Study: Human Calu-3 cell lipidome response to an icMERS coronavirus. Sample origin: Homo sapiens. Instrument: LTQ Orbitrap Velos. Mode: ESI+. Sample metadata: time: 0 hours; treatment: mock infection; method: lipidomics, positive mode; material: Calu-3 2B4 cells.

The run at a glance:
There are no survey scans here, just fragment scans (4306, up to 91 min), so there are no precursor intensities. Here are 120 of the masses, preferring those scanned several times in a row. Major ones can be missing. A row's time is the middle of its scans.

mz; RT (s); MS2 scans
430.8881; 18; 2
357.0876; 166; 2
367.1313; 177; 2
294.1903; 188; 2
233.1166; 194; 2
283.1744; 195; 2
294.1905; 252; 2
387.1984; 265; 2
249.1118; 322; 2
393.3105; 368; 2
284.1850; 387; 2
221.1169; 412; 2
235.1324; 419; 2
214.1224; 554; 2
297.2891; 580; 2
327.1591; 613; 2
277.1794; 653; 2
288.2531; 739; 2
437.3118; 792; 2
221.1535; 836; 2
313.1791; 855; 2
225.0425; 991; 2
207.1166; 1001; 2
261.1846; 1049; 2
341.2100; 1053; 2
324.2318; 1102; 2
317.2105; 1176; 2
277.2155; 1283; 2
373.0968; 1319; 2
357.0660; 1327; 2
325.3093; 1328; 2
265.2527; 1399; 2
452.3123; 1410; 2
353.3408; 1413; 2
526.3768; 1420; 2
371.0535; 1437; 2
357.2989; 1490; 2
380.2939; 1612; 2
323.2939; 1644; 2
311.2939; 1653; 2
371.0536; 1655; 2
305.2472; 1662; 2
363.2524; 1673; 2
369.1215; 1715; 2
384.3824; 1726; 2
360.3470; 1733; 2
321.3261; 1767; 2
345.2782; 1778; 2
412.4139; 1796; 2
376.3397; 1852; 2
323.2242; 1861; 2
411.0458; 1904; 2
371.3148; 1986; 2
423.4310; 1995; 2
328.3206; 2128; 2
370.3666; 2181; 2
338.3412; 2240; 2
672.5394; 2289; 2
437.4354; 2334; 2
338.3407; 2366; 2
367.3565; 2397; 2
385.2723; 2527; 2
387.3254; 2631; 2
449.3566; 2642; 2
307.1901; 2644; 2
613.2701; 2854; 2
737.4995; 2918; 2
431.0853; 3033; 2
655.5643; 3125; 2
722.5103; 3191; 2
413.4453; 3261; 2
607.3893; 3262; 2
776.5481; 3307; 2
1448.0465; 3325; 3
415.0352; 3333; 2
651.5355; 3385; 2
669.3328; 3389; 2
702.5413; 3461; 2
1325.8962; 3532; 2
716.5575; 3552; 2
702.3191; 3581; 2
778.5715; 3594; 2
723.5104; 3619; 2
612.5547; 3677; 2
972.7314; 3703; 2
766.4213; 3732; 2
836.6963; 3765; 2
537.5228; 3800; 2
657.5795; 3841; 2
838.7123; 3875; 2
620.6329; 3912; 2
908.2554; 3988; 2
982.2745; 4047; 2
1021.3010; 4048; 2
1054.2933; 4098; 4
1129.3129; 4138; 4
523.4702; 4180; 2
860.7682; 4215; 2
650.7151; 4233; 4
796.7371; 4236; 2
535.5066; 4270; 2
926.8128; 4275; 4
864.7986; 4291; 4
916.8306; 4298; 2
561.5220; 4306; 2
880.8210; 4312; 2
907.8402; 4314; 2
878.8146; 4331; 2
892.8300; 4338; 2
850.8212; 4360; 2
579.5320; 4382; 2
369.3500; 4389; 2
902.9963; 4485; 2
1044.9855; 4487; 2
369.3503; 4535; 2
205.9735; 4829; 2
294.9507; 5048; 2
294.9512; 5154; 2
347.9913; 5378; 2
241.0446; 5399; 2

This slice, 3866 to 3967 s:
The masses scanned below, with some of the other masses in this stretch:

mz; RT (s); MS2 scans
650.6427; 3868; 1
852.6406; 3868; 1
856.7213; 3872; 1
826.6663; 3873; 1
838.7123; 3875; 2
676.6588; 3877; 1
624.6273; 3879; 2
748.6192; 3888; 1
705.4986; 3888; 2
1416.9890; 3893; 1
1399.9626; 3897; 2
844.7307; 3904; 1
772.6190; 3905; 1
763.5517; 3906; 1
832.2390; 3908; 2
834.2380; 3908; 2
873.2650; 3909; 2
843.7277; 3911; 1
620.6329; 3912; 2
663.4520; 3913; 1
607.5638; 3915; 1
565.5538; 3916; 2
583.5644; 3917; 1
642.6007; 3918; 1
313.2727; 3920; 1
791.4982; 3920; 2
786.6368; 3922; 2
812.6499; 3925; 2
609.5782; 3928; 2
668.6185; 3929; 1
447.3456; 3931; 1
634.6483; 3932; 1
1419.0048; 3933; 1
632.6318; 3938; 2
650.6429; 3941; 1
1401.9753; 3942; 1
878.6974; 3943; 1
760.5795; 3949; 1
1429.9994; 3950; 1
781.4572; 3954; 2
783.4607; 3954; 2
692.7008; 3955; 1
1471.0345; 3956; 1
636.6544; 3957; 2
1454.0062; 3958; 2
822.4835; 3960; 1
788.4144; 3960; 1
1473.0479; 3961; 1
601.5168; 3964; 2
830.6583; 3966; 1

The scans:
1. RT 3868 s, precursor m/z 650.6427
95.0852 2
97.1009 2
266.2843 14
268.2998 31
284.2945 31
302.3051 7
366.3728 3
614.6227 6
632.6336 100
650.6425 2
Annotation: Tentatively the lipid Cer 42:1;O2 (C42H83NO3, [M+H]+).
Assigned peaks:
- 266.2843 C18H36N+
- 268.2998 C18H38N+
- 284.2945 C18H38NO+
- 302.3051 C18H40NO2+
- 614.6227 C42H80NO+ loss of 2 H2O
- 632.6336 C42H82NO2+ loss of H2O
- 650.6425 C42H84NO3+ (precursor)

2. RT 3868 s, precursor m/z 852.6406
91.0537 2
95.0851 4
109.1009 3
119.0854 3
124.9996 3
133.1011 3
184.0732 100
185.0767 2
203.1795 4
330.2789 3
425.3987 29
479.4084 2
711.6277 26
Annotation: Tentative composition C49H91NO8P+. This scan alone may not settle the call.
Assigned peaks:
- 184.0732 C5H15NO4P+
- 203.1795 C15H23+
- 425.3987 C27H53O3+
- 711.6277 C47H83O4+ loss of C2H8NO4P

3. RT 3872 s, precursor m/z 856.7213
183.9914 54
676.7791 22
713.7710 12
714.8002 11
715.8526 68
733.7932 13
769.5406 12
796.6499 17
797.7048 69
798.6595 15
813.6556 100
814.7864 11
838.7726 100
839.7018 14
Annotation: Tentative composition C50H98NO9+. This scan alone may not settle the call. Much of the strong signal is not assigned to this ion.

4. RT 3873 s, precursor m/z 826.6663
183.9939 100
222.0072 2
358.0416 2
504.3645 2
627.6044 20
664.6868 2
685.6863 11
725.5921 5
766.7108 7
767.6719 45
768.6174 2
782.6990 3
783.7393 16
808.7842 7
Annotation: Tentative composition C48H93NO7P+. Another ion of the same compound would help confirm this.
Assigned peaks:
- 627.6044 C43H79O2+ loss of C5H14NO5P
- 685.6863 C47H89O2+ loss of CH4NO5P

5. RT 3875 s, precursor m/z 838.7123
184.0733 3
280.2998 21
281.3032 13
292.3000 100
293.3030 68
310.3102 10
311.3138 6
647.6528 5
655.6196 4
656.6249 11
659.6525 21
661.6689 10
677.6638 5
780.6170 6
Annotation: Tentatively the lipid HexCer 44:2;O2 (C50H95NO8, [M+H]+).
Assigned peaks:
- 280.2998 C19H38N+
- 292.3000 C20H38N+
- 310.3102 C20H40NO+
- 655.6196 C41H83O5+ loss of C9H13NO3
- 656.6249 C48H80+•

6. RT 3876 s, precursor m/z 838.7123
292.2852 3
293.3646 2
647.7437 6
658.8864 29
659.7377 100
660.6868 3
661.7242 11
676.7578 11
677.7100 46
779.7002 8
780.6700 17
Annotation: Ion formula C50H96NO8+; adduct and structure open. This scan alone may not settle the call.

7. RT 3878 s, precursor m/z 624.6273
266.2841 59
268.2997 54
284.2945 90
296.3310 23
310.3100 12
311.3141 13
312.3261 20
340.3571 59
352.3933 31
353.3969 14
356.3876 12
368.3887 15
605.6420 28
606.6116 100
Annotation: Ion formula C40H82NO3+; adduct and structure open. Class: Sphingolipids.
Assigned peaks:
- 266.2841 C18H36N+
- 268.2997 C18H38N+
- 284.2945 C18H38NO+
- 296.3310 C20H42N+
- 310.3100 C20H40NO+
- 312.3261 C20H42NO+
- 340.3571 C22H46NO+
- 352.3933 C24H50N+
- 356.3876 C23H50NO+
- 368.3887 C24H50NO+

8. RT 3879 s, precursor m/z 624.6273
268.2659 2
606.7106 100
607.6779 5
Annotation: Ion formula C40H82NO3+; adduct and structure open. This scan alone may not settle the call.

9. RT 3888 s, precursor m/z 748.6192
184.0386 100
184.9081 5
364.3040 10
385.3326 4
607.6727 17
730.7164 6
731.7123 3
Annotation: Ranked ion formulas (unconfirmed): C42H87NO7P+ 0.51. If right, neutral C42H86NO7P, [M+H]+. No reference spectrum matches.

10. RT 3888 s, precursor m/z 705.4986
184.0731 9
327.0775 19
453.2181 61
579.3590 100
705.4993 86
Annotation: Tentative composition C45H70O4P+. This scan alone may not settle the call.
Assigned peaks:
- 327.0775 C18H16O4P+
- 453.2181 C27H34O4P+
- 579.3590 C36H52O4P+ loss of C9H18
- 705.4993 C45H70O4P+ (precursor)
Possible structures for C45H69O4P [M+H]+ (probability):
- tris(4-nonylphenyl) phosphate, CCCCCCCCCc1ccc(OP(=O)(Oc2ccc(CCCCCCCCC)cc2)Oc2ccc(CCCCCCCCC)cc2)cc1, p=0.05
- tris(2-nonylphenyl) phosphate, CCCCCCCCCc1ccccc1OP(=O)(Oc1ccccc1CCCCCCCCC)Oc1ccccc1CCCCCCCCC, p=0.05
- none of these, p=0.90

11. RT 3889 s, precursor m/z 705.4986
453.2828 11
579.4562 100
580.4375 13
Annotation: Tentative composition C45H70O4P+. This scan alone may not settle the call.
Assigned peaks:
- 579.4562 C42H59O+
Possible structures for C45H69O4P [M+H]+ (probability):
- tris(4-nonylphenyl) phosphate, CCCCCCCCCc1ccc(OP(=O)(Oc2ccc(CCCCCCCCC)cc2)Oc2ccc(CCCCCCCCC)cc2)cc1, p=0.05
- tris(2-nonylphenyl) phosphate, CCCCCCCCCc1ccccc1OP(=O)(Oc1ccccc1CCCCCCCCC)Oc1ccccc1CCCCCCCCC, p=0.05
- none of these, p=0.90

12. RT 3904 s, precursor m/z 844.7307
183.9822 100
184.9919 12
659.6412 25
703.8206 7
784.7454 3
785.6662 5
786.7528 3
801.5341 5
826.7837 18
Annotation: Tentative composition C49H100N2O6P+. The selected precursor is its M+1 isotope peak.

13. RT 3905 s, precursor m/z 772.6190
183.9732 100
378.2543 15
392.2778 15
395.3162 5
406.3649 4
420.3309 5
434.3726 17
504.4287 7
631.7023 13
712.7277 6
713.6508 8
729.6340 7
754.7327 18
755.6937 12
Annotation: Tentative composition C44H87NO7P+. Much of the strong signal is not assigned to this ion.

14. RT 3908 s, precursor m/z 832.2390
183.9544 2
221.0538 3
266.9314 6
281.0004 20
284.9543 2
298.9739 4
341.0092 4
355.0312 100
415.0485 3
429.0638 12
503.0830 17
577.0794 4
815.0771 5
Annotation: Reads as siloxane background ion. This scan alone may not settle the call.

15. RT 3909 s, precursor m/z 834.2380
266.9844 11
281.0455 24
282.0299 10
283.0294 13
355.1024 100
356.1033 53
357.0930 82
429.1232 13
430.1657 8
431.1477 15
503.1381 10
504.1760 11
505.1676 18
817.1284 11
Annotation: Reads as siloxane background ion. This scan alone may not settle the call.

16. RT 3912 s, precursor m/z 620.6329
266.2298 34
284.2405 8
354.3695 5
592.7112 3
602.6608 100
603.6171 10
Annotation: Ion formula C41H82NO2+; adduct and structure open. This scan alone may not settle the call. Much of the strong signal is not assigned to this ion.

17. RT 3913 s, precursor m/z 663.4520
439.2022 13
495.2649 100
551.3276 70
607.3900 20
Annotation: Likely Tris(2,4-di-tert-butylphenyl)phosphate, CC(C)(C)c1ccc(OP(=O)(Oc2ccc(C(C)(C)C)cc2C(C)(C)C)Oc2ccc(C(C)(C)C)cc2C(C)(C)C)c(C(C)(C)C)c1 or a close isomer (C42H63O4P, [M+H]+). Class: Organic phosphoric acids and derivatives.
Assigned peaks:
- 439.2022 C26H32O4P+
- 495.2649 C30H40O4P+ loss of C12H24
- 551.3276 C34H48O4P+ loss of C8H16
- 607.3900 C38H56O4P+ loss of C4H8
Possible structures for C42H63O4P [M+H]+ (probability):
- Tris(2,4-di-tert-butylphenyl)phosphate, CC(C)(C)c1ccc(OP(=O)(Oc2ccc(C(C)(C)C)cc2C(C)(C)C)Oc2ccc(C(C)(C)C)cc2C(C)(C)C)c(C(C)(C)C)c1, p=0.40
- tris(3,5-ditert-butylphenyl) phosphate, CC(C)(C)c1cc(OP(=O)(Oc2cc(C(C)(C)C)cc(C(C)(C)C)c2)Oc2cc(C(C)(C)C)cc(C(C)(C)C)c2)cc(C(C)(C)C)c1, p=0.04
- none of these, p=0.56

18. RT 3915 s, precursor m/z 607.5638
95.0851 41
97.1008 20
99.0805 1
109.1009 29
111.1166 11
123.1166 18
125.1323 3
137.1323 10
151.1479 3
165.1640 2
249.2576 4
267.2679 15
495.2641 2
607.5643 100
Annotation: Ion formula C39H75O4+; adduct and structure open. Class: Glycerolipids.
Assigned peaks:
- 95.0851 C7H11+
- 97.1008 C7H13+
- 109.1009 C8H13+
- 111.1166 C8H15+
- 123.1166 C9H15+
- 125.1323 C9H17+
- 137.1323 C10H17+
- 151.1479 C11H19+
- 249.2576 C18H33+
- 267.2679 C18H35O+
- 607.5643 C39H75O4+ (precursor)

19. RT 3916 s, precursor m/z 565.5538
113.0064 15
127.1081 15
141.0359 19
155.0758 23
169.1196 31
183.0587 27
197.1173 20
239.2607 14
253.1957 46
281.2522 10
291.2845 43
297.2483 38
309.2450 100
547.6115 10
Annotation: Tentative composition C37H73O3+. Another ion of the same compound would help confirm this.

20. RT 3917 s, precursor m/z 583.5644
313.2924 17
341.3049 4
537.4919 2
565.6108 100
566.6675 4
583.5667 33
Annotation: Tentative composition C37H75O4+. This scan alone may not settle the call. Much of the strong signal is not assigned to this ion.

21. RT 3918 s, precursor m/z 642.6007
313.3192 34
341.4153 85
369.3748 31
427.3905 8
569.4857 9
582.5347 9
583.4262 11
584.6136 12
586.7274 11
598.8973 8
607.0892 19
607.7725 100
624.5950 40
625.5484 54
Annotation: Tentative composition C39H80NO5+.

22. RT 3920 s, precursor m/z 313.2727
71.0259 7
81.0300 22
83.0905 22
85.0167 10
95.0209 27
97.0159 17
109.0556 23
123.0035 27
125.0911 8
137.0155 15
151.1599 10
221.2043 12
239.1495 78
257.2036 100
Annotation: Tentative composition C19H37O3+. This scan alone may not settle the call.

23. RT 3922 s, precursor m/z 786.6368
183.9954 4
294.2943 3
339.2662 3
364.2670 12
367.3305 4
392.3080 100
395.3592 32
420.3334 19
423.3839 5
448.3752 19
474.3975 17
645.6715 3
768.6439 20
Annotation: Tentative composition C45H89NO7P+. This scan alone may not settle the call.

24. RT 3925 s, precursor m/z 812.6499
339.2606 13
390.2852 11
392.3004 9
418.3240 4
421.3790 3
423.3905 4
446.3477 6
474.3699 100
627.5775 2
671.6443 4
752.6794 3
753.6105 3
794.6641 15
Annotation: Likely the lipid PE 42:1 (C47H92NO8P, [M+H-H2O]+).
Assigned peaks:
- 474.3699 C26H53NO4P+

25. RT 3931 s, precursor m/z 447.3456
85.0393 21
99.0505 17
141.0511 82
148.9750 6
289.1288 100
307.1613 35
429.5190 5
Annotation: Tentative composition C28H47O4+. This scan alone may not settle the call. Much of the strong signal is not assigned to this ion.

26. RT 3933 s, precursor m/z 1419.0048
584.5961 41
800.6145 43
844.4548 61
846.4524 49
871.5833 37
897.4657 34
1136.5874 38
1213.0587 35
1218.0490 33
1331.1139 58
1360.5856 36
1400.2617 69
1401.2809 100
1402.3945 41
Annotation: Tentative composition C77H146NO17P2+. Much of the strong signal is not assigned to this ion.

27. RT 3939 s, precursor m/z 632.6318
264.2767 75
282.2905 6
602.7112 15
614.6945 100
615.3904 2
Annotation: Ion formula C42H82NO2+; adduct and structure open. This scan alone may not settle the call. Much of the strong signal is not assigned to this ion.

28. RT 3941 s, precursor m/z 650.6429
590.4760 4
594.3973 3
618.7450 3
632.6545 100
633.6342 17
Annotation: Tentative composition C42H84NO3+.

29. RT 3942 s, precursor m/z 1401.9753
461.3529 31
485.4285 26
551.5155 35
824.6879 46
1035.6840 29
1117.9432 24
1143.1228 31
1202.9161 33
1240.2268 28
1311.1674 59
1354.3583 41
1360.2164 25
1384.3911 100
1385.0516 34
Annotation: Tentative composition C77H143O17P2+. Another ion of the same compound would help confirm this. Much of the strong signal is not assigned to this ion.

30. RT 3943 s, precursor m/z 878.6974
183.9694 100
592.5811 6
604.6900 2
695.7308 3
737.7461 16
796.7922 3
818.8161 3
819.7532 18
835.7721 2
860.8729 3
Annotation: Tentative composition C52H97NO7P+. This scan alone may not settle the call. Much of the strong signal is not assigned to this ion.

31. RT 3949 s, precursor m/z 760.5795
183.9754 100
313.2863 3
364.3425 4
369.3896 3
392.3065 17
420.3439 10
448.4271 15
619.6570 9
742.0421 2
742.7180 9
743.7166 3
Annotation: Tentatively the lipid PC 34:1 (C42H83NO8P, [M]+). This scan alone may not settle the call.

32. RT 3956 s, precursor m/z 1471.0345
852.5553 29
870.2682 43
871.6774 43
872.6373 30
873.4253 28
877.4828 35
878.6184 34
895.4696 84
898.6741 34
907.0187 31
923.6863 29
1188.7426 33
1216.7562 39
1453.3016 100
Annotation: Tentative composition C81H150NO17P2+. Much of the strong signal is not assigned to this ion.

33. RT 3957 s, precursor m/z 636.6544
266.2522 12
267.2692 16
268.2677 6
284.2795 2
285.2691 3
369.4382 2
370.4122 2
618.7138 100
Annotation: Reads as inorganic or metal-containing ion. This scan alone may not settle the call.

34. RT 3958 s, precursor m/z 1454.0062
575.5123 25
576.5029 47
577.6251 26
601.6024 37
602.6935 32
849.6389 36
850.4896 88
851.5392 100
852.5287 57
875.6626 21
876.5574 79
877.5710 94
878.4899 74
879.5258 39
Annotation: Tentative composition C81H147O17P2+. Another ion of the same compound would help confirm this. Much of the strong signal is not assigned to this ion.

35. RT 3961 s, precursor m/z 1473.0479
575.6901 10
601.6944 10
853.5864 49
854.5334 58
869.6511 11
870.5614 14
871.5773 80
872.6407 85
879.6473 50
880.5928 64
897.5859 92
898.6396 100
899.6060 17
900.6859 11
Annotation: Tentative composition C81H152NO17P2+. This scan alone may not settle the call. Much of the strong signal is not assigned to this ion.

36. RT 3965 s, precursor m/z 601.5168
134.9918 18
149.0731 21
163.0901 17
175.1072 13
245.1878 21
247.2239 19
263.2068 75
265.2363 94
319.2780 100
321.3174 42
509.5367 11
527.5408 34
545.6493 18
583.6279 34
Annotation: Tentative composition C39H69O4+. This scan alone may not settle the call.

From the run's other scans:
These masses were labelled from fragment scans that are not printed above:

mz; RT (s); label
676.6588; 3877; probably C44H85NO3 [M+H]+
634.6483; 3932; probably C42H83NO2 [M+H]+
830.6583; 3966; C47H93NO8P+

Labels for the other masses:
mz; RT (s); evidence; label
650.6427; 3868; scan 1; tentatively Cer 42:1;O2, C42H83NO3 [M+H]+
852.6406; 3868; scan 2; tentatively C49H91NO8P+
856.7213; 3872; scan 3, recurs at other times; tentatively C50H98NO9+ (the spectrum may be mixed) (perhaps background, or a peak's tail)
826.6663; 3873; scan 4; tentatively C48H93NO7P+
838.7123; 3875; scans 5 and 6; tentatively HexCer 44:2;O2, C50H95NO8 [M+H]+
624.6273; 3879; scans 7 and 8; C40H82NO3+
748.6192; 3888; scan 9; unknown
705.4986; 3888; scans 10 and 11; tentatively C45H70O4P+
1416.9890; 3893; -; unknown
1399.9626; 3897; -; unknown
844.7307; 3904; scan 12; perhaps an isotope peak of C49H100N2O6P+
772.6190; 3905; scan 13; tentatively C44H87NO7P+ (the spectrum may be mixed)
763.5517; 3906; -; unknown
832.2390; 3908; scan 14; probably a siloxane background ion
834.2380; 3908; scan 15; probably a siloxane background ion
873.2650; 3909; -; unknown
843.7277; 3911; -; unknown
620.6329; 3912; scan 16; probably C41H82NO2+ (the spectrum may be mixed)
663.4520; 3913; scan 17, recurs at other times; likely Tris(2,4-di-tert-butylphenyl)phosphate or an isomer, C42H63O4P [M+H]+, usually a lab contaminant (perhaps background, or a peak's tail)
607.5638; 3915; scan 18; C39H75O4+
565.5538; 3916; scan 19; tentatively C37H73O3+
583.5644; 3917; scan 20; tentatively C37H75O4+ (the spectrum may be mixed)
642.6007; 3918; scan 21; tentatively C39H80NO5+
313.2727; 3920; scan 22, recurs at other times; tentatively C19H37O3+ (perhaps background, or a peak's tail)
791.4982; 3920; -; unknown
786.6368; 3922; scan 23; tentatively C45H89NO7P+
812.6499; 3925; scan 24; likely PE 42:1, C47H92NO8P [M+H-H2O]+
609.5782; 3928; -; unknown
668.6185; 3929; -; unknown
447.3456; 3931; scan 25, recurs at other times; tentatively C28H47O4+ (the spectrum may be mixed) (perhaps background, or a peak's tail)
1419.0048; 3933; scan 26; tentatively C77H146NO17P2+ (the spectrum may be mixed)
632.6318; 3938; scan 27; probably C42H82NO2+ (the spectrum may be mixed)
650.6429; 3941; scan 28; tentatively C42H84NO3+
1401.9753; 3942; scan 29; tentatively C77H143O17P2+ (the spectrum may be mixed)
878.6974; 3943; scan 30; tentatively C52H97NO7P+ (the spectrum may be mixed)
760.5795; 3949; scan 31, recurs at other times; tentatively PC 34:1, C42H83NO8P [M]+ (perhaps background, or a peak's tail)
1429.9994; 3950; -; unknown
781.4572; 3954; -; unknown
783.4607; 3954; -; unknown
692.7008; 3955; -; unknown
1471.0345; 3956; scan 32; tentatively C81H150NO17P2+ (the spectrum may be mixed)
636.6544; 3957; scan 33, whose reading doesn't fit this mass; unknown
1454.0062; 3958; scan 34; tentatively C81H147O17P2+ (the spectrum may be mixed)
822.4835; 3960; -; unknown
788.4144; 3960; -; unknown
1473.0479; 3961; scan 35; tentatively C81H152NO17P2+ (the spectrum may be mixed)
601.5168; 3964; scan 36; tentatively C39H69O4+